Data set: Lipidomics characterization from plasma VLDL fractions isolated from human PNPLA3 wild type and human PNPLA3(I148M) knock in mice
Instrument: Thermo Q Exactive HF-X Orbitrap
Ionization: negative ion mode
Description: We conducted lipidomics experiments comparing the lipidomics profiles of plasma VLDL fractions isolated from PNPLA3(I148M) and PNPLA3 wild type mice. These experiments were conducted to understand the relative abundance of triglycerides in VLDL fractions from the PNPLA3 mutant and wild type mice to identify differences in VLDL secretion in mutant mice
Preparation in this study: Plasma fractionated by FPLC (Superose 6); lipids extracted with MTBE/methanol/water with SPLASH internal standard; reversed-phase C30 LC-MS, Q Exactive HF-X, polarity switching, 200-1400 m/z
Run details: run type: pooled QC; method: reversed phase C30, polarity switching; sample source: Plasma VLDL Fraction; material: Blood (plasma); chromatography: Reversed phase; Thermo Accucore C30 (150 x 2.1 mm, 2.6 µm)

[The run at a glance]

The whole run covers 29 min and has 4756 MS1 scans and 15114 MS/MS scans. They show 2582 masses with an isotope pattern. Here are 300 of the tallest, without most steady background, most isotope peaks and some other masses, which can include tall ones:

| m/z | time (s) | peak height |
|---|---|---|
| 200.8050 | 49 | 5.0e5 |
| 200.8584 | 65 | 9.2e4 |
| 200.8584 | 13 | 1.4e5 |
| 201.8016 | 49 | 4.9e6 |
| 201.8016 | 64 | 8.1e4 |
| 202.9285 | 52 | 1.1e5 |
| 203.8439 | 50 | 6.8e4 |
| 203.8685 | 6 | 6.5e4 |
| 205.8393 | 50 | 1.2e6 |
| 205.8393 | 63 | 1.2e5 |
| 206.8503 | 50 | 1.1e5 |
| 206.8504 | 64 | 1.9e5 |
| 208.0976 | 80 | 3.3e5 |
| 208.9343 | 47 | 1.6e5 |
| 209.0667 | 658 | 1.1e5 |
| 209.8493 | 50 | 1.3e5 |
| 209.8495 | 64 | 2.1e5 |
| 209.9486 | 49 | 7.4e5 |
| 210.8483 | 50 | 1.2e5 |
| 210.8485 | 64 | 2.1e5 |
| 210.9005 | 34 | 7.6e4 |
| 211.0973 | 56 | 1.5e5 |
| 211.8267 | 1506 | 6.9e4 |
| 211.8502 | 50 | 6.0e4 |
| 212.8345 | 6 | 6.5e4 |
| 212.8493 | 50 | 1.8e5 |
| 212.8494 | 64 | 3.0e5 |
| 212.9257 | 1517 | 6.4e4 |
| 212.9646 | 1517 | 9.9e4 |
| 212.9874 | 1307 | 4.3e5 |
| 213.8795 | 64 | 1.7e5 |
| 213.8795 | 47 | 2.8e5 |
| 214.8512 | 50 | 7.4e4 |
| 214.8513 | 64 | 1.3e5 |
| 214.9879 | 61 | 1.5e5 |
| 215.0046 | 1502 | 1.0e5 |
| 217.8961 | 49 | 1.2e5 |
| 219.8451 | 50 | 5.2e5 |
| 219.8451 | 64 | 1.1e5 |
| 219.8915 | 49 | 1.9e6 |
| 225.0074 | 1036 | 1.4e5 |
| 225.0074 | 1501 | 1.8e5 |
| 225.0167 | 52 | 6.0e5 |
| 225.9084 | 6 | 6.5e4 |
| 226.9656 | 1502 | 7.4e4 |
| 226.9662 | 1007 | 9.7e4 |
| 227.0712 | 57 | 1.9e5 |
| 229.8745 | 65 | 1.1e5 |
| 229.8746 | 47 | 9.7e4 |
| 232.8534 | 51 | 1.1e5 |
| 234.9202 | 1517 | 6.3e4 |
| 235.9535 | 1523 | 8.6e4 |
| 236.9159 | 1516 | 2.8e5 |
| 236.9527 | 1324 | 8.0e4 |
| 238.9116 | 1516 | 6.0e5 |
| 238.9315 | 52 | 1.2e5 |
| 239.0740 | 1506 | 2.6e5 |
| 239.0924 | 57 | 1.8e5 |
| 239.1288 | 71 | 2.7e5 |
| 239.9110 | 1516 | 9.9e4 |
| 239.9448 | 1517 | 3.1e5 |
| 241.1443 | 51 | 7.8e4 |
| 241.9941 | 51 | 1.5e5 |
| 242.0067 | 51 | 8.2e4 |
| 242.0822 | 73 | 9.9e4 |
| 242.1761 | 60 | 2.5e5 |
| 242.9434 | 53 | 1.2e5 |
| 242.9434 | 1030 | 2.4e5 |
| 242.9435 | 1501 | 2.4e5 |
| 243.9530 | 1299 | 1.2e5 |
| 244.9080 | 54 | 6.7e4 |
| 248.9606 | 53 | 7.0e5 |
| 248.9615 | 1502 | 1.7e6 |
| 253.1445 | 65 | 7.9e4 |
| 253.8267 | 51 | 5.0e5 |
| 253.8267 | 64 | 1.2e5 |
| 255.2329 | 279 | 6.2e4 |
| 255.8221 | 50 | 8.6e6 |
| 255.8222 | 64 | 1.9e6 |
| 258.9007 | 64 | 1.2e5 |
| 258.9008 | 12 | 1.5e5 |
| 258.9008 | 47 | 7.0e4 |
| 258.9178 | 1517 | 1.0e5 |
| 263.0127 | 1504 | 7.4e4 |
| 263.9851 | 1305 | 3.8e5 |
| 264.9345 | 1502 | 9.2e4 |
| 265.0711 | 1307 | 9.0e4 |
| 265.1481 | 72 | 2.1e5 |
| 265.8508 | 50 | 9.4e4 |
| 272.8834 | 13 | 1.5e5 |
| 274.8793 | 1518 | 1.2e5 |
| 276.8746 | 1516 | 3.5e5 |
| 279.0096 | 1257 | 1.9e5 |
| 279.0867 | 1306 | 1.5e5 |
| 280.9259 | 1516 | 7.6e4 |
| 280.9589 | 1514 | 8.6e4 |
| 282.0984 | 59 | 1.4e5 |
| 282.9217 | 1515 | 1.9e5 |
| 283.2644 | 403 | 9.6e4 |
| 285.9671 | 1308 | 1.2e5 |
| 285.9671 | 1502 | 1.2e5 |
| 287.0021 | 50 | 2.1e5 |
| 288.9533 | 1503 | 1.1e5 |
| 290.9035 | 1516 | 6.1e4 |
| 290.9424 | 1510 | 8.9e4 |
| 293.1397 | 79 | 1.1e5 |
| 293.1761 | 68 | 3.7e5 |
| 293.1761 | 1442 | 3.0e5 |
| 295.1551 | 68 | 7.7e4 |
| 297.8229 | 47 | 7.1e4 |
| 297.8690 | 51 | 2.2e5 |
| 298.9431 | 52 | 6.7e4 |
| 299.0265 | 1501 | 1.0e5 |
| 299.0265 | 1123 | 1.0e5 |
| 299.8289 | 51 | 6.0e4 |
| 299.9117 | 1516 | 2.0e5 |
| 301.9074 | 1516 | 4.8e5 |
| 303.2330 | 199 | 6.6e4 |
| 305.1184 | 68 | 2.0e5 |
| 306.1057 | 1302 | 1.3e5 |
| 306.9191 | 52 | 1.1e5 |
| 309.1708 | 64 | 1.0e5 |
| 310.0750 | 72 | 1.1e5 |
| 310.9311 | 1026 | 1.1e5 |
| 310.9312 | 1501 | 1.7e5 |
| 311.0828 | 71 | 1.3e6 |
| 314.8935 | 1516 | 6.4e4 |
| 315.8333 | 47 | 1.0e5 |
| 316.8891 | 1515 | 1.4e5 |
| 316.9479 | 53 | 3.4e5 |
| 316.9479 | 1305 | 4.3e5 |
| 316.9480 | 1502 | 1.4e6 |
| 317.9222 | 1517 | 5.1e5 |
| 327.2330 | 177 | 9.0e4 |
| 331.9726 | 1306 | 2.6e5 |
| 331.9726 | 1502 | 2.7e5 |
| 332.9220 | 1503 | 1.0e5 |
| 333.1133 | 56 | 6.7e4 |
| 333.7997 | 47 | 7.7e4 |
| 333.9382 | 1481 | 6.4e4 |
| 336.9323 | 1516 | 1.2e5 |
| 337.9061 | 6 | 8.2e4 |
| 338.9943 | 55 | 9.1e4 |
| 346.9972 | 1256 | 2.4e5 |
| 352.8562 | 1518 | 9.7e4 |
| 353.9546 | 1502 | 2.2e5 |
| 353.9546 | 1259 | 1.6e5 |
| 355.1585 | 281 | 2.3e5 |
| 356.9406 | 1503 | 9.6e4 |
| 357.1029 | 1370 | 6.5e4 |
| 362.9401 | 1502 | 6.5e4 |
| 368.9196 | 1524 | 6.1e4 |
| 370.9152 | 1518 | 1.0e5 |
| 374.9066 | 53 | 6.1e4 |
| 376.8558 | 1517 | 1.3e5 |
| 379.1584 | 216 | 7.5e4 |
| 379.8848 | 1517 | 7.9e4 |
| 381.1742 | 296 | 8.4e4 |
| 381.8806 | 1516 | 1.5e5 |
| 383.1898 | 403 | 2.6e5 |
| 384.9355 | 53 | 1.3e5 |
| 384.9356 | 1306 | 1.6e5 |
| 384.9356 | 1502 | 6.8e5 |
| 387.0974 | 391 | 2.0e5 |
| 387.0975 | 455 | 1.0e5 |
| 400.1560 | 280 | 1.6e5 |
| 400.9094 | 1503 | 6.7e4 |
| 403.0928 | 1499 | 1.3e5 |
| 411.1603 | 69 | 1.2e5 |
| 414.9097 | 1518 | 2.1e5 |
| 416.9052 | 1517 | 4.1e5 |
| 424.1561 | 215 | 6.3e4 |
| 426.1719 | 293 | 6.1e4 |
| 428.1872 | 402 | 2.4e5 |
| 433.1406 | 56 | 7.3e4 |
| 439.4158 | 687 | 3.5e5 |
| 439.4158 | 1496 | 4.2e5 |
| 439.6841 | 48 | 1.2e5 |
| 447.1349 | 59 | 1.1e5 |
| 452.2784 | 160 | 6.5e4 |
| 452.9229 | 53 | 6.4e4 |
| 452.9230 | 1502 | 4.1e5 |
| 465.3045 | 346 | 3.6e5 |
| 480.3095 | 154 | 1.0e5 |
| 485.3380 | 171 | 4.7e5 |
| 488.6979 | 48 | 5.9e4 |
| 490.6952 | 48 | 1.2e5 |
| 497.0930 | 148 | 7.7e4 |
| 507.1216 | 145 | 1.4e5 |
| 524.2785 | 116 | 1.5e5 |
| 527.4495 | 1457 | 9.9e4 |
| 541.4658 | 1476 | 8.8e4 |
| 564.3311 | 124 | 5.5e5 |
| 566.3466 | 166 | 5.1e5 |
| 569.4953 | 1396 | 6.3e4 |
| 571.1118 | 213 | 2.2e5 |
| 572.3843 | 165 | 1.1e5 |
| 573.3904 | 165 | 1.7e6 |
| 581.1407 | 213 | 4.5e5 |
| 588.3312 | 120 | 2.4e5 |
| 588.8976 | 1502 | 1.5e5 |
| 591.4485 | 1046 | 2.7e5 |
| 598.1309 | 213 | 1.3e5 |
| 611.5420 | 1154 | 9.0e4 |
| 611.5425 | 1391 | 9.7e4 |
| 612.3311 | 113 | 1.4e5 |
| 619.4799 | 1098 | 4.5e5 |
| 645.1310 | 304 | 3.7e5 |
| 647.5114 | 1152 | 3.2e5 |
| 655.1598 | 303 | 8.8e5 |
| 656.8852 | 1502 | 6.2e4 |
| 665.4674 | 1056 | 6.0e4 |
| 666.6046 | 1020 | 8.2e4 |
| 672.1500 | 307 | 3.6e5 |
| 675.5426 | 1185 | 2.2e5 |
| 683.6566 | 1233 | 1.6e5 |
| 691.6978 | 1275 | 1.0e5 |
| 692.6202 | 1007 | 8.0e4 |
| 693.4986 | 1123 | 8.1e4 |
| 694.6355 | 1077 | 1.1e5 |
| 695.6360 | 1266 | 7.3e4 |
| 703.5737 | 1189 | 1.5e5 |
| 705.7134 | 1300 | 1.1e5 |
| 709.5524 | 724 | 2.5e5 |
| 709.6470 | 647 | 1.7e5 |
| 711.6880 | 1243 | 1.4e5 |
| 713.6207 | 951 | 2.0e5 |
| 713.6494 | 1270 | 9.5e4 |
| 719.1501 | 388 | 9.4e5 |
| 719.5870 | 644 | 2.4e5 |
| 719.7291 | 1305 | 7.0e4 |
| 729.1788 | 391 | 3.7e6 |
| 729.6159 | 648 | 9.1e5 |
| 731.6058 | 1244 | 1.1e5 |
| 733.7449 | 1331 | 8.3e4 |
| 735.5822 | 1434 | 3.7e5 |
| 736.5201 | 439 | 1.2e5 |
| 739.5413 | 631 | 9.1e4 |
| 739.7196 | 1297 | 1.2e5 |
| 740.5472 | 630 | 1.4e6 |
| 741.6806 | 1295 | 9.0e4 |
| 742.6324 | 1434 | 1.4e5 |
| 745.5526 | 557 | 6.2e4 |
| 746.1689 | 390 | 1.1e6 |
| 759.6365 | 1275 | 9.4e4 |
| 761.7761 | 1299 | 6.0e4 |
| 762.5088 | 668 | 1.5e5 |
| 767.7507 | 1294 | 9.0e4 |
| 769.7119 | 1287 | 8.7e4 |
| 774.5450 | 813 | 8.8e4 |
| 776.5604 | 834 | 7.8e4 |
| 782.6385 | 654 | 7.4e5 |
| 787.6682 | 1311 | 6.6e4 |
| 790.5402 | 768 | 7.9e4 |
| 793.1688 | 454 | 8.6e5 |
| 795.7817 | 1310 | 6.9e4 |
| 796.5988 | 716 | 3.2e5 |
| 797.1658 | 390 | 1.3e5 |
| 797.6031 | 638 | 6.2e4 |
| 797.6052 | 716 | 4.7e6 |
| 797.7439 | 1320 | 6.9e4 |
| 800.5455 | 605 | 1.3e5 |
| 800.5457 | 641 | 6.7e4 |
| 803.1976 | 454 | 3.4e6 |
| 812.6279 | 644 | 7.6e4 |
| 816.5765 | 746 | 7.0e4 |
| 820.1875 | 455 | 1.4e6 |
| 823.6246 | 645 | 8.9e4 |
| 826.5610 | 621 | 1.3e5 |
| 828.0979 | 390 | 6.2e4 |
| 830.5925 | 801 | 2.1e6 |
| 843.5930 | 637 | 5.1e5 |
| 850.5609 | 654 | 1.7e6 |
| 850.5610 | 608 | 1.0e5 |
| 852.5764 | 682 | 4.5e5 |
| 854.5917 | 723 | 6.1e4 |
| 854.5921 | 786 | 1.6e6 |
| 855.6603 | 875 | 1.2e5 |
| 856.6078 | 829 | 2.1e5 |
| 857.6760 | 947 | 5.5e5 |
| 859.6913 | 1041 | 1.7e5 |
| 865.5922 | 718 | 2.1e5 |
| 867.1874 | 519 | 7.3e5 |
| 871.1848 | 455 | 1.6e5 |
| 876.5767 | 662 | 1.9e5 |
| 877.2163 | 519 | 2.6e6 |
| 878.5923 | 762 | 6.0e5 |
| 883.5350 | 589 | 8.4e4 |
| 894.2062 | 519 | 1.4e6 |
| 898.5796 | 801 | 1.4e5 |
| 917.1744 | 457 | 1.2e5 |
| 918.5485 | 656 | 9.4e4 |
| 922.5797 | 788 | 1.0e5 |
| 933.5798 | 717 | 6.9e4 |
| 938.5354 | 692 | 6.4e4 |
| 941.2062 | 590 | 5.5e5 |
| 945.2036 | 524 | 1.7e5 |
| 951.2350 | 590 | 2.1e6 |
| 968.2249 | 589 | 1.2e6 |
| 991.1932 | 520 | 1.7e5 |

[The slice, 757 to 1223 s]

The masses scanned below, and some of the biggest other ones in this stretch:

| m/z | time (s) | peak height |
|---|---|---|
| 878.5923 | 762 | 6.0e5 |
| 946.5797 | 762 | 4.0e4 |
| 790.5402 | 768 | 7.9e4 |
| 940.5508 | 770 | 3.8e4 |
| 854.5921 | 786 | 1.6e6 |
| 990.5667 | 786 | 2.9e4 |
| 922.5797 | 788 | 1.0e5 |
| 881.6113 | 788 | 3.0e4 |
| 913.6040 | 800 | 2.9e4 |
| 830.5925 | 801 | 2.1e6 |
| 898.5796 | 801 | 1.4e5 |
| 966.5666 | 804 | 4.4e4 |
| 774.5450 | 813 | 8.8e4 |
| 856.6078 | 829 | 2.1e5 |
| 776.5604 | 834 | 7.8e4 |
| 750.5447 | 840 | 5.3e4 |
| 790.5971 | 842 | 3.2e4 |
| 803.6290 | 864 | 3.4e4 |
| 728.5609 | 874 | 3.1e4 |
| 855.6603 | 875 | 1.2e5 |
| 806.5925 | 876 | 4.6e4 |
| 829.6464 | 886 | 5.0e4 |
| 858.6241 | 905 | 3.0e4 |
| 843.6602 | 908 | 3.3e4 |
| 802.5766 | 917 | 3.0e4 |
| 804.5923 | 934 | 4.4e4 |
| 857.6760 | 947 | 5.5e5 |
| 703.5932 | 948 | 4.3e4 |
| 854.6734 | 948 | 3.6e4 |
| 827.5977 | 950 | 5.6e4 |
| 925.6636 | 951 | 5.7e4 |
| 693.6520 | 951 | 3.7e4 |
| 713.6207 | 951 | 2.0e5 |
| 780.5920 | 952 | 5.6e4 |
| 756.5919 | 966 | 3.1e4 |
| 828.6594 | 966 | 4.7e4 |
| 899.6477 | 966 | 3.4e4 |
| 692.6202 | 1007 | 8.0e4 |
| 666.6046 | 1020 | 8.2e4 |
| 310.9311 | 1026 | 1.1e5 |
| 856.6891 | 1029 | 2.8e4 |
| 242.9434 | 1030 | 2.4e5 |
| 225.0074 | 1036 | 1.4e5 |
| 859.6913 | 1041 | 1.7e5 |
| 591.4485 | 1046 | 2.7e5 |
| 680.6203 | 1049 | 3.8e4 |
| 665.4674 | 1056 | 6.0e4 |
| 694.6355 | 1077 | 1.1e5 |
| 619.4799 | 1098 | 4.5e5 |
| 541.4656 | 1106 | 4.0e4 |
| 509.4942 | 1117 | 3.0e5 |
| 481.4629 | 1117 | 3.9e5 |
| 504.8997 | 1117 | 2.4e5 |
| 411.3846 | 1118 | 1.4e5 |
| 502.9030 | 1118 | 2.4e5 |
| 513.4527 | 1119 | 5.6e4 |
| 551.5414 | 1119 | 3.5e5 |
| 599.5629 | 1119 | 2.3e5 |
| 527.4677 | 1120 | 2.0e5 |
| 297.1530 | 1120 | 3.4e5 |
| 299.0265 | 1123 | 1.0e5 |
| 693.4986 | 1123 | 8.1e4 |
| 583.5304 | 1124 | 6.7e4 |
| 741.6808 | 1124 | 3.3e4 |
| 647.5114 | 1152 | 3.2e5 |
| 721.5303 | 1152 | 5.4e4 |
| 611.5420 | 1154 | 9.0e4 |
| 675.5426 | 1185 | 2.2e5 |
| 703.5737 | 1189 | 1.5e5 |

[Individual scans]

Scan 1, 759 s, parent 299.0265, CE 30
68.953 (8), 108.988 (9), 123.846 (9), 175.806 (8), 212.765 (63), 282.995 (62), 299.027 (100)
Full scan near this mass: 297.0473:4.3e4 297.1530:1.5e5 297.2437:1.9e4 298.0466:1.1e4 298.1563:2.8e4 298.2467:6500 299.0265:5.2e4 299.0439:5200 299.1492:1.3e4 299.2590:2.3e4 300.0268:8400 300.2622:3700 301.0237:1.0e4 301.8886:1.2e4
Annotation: Likely inorganic or metal-containing ion. Estimated probability 0.65.

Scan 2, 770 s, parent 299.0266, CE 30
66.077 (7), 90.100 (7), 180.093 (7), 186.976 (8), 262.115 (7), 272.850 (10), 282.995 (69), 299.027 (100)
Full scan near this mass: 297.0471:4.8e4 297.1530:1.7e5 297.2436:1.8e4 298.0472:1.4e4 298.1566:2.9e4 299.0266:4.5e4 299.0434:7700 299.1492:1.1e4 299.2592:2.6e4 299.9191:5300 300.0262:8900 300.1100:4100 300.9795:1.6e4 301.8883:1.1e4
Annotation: Tentative formulas, best first: C9H7N4O8- 0.12.

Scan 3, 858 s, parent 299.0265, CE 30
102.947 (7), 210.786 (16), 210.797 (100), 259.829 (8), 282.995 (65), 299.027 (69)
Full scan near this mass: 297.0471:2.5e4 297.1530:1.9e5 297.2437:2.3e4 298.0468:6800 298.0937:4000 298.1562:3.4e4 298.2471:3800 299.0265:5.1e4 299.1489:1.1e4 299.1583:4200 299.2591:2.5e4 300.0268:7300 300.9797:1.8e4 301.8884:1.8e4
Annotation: Likely inorganic or metal-containing ion. Estimated probability 0.65.

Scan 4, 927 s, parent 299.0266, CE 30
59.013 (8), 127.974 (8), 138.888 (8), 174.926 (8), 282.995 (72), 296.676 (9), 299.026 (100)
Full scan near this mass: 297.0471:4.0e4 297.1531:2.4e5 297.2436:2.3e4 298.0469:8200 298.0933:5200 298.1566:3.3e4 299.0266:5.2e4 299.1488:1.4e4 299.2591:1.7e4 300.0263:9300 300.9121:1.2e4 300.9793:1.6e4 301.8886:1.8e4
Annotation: Tentative formulas, best first: C12H12ClN2O3S- 0.34.

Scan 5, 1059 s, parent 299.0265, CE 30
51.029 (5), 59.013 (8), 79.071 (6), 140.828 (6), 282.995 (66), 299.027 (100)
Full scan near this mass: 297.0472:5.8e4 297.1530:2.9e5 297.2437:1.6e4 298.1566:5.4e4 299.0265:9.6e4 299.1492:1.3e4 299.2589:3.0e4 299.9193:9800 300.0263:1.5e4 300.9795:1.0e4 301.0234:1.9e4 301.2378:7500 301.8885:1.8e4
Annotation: Tentative formulas, best first: C9H7N4O8- 0.09.

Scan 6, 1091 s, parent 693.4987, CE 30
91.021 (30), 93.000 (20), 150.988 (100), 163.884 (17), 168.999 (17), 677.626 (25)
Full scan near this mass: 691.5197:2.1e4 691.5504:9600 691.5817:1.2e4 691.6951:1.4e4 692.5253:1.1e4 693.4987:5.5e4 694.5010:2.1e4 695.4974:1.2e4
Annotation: Tentative formulas, best first: C37H73O9S- 0.08.

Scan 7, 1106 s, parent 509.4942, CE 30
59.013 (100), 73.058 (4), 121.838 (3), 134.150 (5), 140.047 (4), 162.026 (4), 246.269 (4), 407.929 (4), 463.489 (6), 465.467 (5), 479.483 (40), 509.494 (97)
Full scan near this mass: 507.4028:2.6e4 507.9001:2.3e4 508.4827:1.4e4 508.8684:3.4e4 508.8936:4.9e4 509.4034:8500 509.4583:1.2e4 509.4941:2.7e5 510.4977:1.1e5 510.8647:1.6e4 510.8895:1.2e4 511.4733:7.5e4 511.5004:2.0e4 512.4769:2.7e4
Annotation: Ion formula probably C33H65O3-.

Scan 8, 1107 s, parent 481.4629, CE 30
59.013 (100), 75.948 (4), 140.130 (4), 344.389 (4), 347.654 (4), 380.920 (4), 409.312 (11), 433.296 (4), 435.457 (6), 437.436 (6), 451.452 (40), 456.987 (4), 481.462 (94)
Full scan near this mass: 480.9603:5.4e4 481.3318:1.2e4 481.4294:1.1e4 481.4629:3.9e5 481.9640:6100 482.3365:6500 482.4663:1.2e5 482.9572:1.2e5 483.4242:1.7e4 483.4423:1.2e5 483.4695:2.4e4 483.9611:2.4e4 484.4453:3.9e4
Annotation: Composition C31H61O3-; not identified further.

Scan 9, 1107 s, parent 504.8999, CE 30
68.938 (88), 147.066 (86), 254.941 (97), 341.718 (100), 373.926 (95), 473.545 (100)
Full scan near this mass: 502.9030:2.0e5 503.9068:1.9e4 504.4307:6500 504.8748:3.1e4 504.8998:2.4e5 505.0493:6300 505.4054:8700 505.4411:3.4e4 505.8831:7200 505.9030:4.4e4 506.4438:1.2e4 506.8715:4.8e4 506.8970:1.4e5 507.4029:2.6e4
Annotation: Likely inorganic or metal-containing ion. Estimated probability 0.65.

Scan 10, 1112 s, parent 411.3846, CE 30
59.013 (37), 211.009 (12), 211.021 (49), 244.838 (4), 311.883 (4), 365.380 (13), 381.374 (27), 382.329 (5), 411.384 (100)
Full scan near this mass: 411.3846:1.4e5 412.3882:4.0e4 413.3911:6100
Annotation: Ion formula probably C26H51O3-.

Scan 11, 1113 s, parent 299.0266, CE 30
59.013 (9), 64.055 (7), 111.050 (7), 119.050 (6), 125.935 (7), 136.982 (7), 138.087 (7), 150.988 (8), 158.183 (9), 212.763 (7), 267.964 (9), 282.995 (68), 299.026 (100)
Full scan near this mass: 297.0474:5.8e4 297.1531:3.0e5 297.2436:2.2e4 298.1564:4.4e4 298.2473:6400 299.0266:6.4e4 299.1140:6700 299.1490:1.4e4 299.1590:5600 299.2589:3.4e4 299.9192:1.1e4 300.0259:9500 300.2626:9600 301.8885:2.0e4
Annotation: Tentative formulas, best first: C9H7N4O8- 0.17.

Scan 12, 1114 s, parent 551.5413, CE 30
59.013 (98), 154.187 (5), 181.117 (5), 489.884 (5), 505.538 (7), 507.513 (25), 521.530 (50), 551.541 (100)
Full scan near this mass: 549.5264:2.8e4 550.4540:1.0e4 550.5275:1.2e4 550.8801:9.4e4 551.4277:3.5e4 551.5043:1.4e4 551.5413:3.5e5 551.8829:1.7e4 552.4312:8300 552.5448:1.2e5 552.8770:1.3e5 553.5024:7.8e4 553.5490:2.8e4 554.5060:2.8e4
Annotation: Composition C36H71O3-; not identified further. Estimated probability 0.99. Likely class: Fatty Acyls.
Peak assignments: m/z 551.541 C36H71O3- precursor; m/z 521.530 C35H69O2- (loss of CH2O); m/z 507.513 C34H67O2- (loss of C2H4O); m/z 59.013 C2H3O2-

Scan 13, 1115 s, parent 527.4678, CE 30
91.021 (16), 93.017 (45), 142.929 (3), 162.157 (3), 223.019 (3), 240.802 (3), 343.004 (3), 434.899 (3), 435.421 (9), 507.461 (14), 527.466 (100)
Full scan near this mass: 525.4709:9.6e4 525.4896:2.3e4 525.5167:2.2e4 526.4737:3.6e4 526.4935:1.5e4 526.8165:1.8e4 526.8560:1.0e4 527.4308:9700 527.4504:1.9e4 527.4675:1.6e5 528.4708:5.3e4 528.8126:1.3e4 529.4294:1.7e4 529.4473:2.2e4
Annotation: Ion formula probably C32H63O5-. This ion alone may not settle the call.

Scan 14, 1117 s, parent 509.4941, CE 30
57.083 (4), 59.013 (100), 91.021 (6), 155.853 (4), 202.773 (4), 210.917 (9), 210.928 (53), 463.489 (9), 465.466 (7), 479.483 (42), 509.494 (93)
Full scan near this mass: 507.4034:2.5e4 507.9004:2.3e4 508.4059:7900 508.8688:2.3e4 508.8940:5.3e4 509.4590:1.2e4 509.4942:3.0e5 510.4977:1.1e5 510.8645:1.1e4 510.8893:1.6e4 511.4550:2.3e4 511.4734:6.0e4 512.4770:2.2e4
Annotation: Ion formula probably C33H65O3-.

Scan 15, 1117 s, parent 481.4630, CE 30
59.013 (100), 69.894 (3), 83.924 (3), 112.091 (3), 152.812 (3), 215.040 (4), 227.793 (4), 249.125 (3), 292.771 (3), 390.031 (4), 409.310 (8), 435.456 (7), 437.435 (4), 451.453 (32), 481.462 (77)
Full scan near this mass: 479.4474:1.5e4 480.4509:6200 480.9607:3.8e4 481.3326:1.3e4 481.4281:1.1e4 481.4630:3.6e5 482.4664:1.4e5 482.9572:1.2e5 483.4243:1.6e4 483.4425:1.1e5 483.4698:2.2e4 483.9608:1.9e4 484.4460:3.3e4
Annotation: Composition C31H61O3-; not identified further. Estimated probability 0.99.
Peak assignments: m/z 481.462 C31H61O3- precursor; m/z 437.435 C29H57O2- (loss of C2H4O); m/z 435.456 C30H59O- (loss of CH2O2); m/z 59.013 C2H3O2-

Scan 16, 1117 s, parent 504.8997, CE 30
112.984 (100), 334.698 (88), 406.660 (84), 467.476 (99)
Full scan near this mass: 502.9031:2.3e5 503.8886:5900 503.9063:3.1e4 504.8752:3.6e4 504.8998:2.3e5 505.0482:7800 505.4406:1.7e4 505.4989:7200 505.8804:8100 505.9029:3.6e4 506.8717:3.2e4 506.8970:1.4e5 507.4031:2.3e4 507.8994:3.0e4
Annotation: Likely inorganic or metal-containing ion. Estimated probability 0.65.

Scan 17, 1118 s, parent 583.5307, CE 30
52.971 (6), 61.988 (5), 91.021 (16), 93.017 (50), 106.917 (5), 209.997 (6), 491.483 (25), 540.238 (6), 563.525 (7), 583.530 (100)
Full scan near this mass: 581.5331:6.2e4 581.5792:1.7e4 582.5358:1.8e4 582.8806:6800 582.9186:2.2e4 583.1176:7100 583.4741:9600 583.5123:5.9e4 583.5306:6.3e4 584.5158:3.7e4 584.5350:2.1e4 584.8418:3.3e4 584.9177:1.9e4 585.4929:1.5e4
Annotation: Ion formula probably C36H71O5-. This ion alone may not settle the call. The spectrum may be mixed.

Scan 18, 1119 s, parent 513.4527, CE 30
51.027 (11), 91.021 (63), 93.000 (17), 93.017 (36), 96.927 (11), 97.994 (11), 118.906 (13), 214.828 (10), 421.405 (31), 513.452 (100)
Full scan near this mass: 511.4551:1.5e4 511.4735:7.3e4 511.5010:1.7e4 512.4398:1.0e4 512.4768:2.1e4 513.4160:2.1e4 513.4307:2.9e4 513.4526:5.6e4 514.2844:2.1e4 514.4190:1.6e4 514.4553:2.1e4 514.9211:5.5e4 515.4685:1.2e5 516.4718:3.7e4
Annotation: Ion formula probably C31H61O5-. This ion alone may not settle the call. Some main peaks are unassigned, so the spectrum may be mixed.

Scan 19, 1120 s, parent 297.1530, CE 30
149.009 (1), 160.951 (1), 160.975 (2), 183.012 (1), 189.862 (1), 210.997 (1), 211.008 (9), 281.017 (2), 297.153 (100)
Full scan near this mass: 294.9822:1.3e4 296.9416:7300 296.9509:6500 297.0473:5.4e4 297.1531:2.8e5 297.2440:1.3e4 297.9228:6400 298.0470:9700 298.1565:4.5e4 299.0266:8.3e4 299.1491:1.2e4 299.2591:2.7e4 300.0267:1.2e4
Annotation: Ion formula probably C16H25O3S-. The call may need more than this one scan.

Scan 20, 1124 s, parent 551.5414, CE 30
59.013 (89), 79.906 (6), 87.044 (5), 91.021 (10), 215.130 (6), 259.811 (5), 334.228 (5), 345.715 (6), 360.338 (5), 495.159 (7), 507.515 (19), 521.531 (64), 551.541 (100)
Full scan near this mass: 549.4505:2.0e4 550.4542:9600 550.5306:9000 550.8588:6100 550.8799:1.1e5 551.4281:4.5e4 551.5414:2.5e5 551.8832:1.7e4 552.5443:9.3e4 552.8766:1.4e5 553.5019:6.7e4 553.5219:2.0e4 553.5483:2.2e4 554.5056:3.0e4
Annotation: Composition C36H71O3-; not identified further.

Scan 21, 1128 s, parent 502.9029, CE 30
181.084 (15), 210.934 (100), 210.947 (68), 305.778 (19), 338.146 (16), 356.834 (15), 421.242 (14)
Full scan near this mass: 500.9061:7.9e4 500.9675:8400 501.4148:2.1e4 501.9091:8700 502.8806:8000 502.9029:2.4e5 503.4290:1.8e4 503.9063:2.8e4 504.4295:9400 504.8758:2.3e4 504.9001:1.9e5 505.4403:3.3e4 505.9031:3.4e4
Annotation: Likely inorganic or metal-containing ion. Estimated probability 0.65.

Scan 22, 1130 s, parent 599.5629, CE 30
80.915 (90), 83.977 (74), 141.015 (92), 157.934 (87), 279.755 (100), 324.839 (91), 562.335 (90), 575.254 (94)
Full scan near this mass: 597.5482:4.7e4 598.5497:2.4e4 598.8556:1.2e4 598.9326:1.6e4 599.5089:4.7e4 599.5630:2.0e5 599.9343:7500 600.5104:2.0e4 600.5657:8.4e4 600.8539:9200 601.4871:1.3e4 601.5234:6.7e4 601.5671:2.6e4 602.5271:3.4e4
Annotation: Likely inorganic or metal-containing ion. Estimated probability 0.65.

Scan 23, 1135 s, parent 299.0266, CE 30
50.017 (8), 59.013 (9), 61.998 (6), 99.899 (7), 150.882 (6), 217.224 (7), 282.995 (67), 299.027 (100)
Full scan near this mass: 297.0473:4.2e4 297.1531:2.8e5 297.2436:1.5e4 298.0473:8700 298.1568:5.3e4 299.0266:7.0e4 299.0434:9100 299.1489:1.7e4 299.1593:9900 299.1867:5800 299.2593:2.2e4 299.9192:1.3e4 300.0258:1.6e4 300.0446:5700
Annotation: Tentative formulas, best first: C9H7N4O8- 0.08.

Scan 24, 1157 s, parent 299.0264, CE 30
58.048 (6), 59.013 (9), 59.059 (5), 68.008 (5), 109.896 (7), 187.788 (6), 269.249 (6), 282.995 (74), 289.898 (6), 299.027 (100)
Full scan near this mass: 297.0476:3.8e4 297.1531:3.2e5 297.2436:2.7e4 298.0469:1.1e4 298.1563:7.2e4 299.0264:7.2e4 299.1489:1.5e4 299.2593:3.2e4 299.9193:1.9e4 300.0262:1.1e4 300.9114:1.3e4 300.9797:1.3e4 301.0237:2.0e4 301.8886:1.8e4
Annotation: Tentative formulas, best first: C9H7N4O8- 0.11.

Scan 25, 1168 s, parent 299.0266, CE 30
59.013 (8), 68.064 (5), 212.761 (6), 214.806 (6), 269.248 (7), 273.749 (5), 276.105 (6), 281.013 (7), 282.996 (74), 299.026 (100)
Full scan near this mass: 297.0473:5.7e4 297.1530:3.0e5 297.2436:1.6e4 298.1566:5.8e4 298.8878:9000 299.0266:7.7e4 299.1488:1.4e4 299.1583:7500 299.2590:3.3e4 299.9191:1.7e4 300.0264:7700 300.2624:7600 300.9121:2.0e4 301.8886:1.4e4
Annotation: Tentative formulas, best first: C9H7N4O8- 0.27.

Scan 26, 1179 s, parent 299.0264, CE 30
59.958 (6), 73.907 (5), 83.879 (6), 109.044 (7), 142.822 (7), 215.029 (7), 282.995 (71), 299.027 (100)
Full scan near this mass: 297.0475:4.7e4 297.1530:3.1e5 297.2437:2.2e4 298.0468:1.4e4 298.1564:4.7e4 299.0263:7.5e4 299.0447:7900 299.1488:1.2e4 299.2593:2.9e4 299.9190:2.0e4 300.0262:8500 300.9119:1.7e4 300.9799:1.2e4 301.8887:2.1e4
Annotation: Tentative formulas, best first: C12H12ClN2O3S- 0.55. Top candidate: [M-H]- of C12H13ClN2O3S. Assuming C12H12ClN2O3S-: fragment formulas: 282.995 C11H8ClN2O3S-, 215.029 C11H7N2OS-.

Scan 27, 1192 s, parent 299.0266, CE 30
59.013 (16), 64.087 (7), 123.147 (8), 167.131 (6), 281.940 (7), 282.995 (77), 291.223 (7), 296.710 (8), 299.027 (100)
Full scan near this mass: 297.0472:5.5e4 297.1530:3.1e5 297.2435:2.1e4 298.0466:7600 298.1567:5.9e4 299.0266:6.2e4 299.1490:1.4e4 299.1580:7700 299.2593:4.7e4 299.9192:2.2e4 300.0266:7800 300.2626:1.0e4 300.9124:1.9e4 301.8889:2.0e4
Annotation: Tentative formulas, best first: C9H7N4O8- 0.15. The spectrum may be mixed.

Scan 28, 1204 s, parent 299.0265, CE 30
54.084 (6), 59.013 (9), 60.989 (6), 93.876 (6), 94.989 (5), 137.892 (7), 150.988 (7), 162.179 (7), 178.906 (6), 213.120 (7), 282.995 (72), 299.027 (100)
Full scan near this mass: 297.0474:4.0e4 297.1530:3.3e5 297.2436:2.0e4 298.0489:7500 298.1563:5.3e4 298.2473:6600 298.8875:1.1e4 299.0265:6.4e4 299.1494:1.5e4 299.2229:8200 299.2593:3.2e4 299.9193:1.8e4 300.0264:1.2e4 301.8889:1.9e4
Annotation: Tentative formulas, best first: C9H7N4O8- 0.13. The spectrum may be mixed.

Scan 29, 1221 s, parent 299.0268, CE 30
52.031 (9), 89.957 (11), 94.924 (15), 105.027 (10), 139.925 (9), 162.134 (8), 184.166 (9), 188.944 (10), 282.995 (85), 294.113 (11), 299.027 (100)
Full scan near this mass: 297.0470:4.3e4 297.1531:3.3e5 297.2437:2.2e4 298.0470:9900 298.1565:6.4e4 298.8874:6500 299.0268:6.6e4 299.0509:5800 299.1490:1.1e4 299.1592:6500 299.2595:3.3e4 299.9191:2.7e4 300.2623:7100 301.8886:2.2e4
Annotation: Tentative formulas, best first: C9H7N4O8- 0.09.

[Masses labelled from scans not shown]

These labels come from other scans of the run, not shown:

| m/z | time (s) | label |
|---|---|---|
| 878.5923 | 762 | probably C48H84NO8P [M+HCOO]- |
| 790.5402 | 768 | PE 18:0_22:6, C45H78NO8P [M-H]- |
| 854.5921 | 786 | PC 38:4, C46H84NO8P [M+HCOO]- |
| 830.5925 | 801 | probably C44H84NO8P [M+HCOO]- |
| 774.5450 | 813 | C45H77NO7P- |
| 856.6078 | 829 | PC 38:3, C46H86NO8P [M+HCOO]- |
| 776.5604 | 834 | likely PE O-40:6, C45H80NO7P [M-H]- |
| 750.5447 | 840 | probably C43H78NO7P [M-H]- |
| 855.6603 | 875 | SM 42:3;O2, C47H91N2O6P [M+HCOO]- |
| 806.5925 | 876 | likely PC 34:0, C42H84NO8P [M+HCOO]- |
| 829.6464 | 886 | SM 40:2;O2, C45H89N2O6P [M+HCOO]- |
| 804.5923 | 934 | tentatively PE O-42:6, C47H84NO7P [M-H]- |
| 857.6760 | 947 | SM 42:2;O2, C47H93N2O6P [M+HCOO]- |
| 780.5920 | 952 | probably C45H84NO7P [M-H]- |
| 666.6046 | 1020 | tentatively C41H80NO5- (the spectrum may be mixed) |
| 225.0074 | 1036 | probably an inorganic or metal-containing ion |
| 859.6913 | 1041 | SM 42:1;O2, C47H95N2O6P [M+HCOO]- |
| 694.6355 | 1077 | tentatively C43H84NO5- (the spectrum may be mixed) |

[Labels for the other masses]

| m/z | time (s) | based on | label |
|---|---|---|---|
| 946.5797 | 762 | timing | probably [M+HCOO+HCOONa]- of the molecule that gives 878.5923 (C48H84NO8P) |
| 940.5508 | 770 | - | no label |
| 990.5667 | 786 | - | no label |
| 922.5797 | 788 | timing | probably [M+HCOO+HCOONa]- of the molecule that gives 854.5921 (PC 38:4) |
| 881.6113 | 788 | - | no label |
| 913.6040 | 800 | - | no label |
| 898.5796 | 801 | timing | probably [M+HCOO+HCOONa]- of the molecule that gives 830.5925 (C44H84NO8P) |
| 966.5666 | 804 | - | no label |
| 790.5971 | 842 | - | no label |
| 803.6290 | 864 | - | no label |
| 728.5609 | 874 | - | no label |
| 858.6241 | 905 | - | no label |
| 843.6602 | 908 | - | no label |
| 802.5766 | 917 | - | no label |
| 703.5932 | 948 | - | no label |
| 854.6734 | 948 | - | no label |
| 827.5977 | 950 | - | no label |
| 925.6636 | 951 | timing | probably [M+HCOO+HCOONa]- of the molecule that gives 857.6760 (SM 42:2;O2) |
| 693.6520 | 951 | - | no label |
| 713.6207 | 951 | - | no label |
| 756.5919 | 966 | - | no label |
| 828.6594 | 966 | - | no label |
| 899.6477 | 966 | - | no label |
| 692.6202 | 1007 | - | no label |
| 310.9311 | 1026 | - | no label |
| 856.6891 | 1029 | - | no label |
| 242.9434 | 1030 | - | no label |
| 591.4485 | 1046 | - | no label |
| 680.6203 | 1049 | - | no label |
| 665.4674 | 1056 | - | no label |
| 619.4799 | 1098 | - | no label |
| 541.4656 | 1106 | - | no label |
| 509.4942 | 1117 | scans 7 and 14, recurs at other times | tentatively C33H65O3- (perhaps background, or a peak's tail) |
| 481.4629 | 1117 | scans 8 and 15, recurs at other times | probably C31H61O3- (perhaps background, or a peak's tail) |
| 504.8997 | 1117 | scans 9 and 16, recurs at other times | probably an inorganic or metal-containing ion (perhaps background, or a peak's tail) |
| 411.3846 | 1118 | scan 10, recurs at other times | tentatively C26H51O3- (perhaps background, or a peak's tail) |
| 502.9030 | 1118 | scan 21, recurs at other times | probably an inorganic or metal-containing ion (perhaps background, or a peak's tail) |
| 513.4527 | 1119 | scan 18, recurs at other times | tentatively C31H61O5- (the spectrum may be mixed) (perhaps background, or a peak's tail) |
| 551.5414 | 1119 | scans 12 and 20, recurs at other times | C36H71O3- (perhaps background, or a peak's tail) |
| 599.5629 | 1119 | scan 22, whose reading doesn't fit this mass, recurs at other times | no label (perhaps background, or a peak's tail) |
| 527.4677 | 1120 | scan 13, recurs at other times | tentatively C32H63O5- (perhaps background, or a peak's tail) |
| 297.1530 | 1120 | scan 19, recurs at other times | tentatively C16H25O3S- (perhaps background, or a peak's tail) |
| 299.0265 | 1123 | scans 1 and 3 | probably an inorganic or metal-containing ion |
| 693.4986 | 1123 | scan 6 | no label |
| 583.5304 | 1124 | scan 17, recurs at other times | tentatively C36H71O5- (the spectrum may be mixed) (perhaps background, or a peak's tail) |
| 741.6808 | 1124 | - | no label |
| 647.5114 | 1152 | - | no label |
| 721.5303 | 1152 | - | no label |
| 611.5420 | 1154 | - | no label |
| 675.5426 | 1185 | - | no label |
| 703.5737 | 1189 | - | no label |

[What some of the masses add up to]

- At 762 s, 2 masses probably come from one molecule, C48H84NO8P: 878.5923 [M+HCOO]- and 946.5797 [M+HCOO+HCOONa]-.
- At 786 s, 2 masses probably come from one molecule, PC 38:4 (C46H84NO8P): 854.5921 [M+HCOO]- and 922.5797 [M+HCOO+HCOONa]-.
- At 801 s, 2 masses probably come from one molecule, C44H84NO8P: 830.5925 [M+HCOO]- and 898.5796 [M+HCOO+HCOONa]-.
- At 947 s, 2 masses probably come from one molecule, SM 42:2;O2 (C47H93N2O6P): 857.6760 [M+HCOO]- and 925.6636 [M+HCOO+HCOONa]-.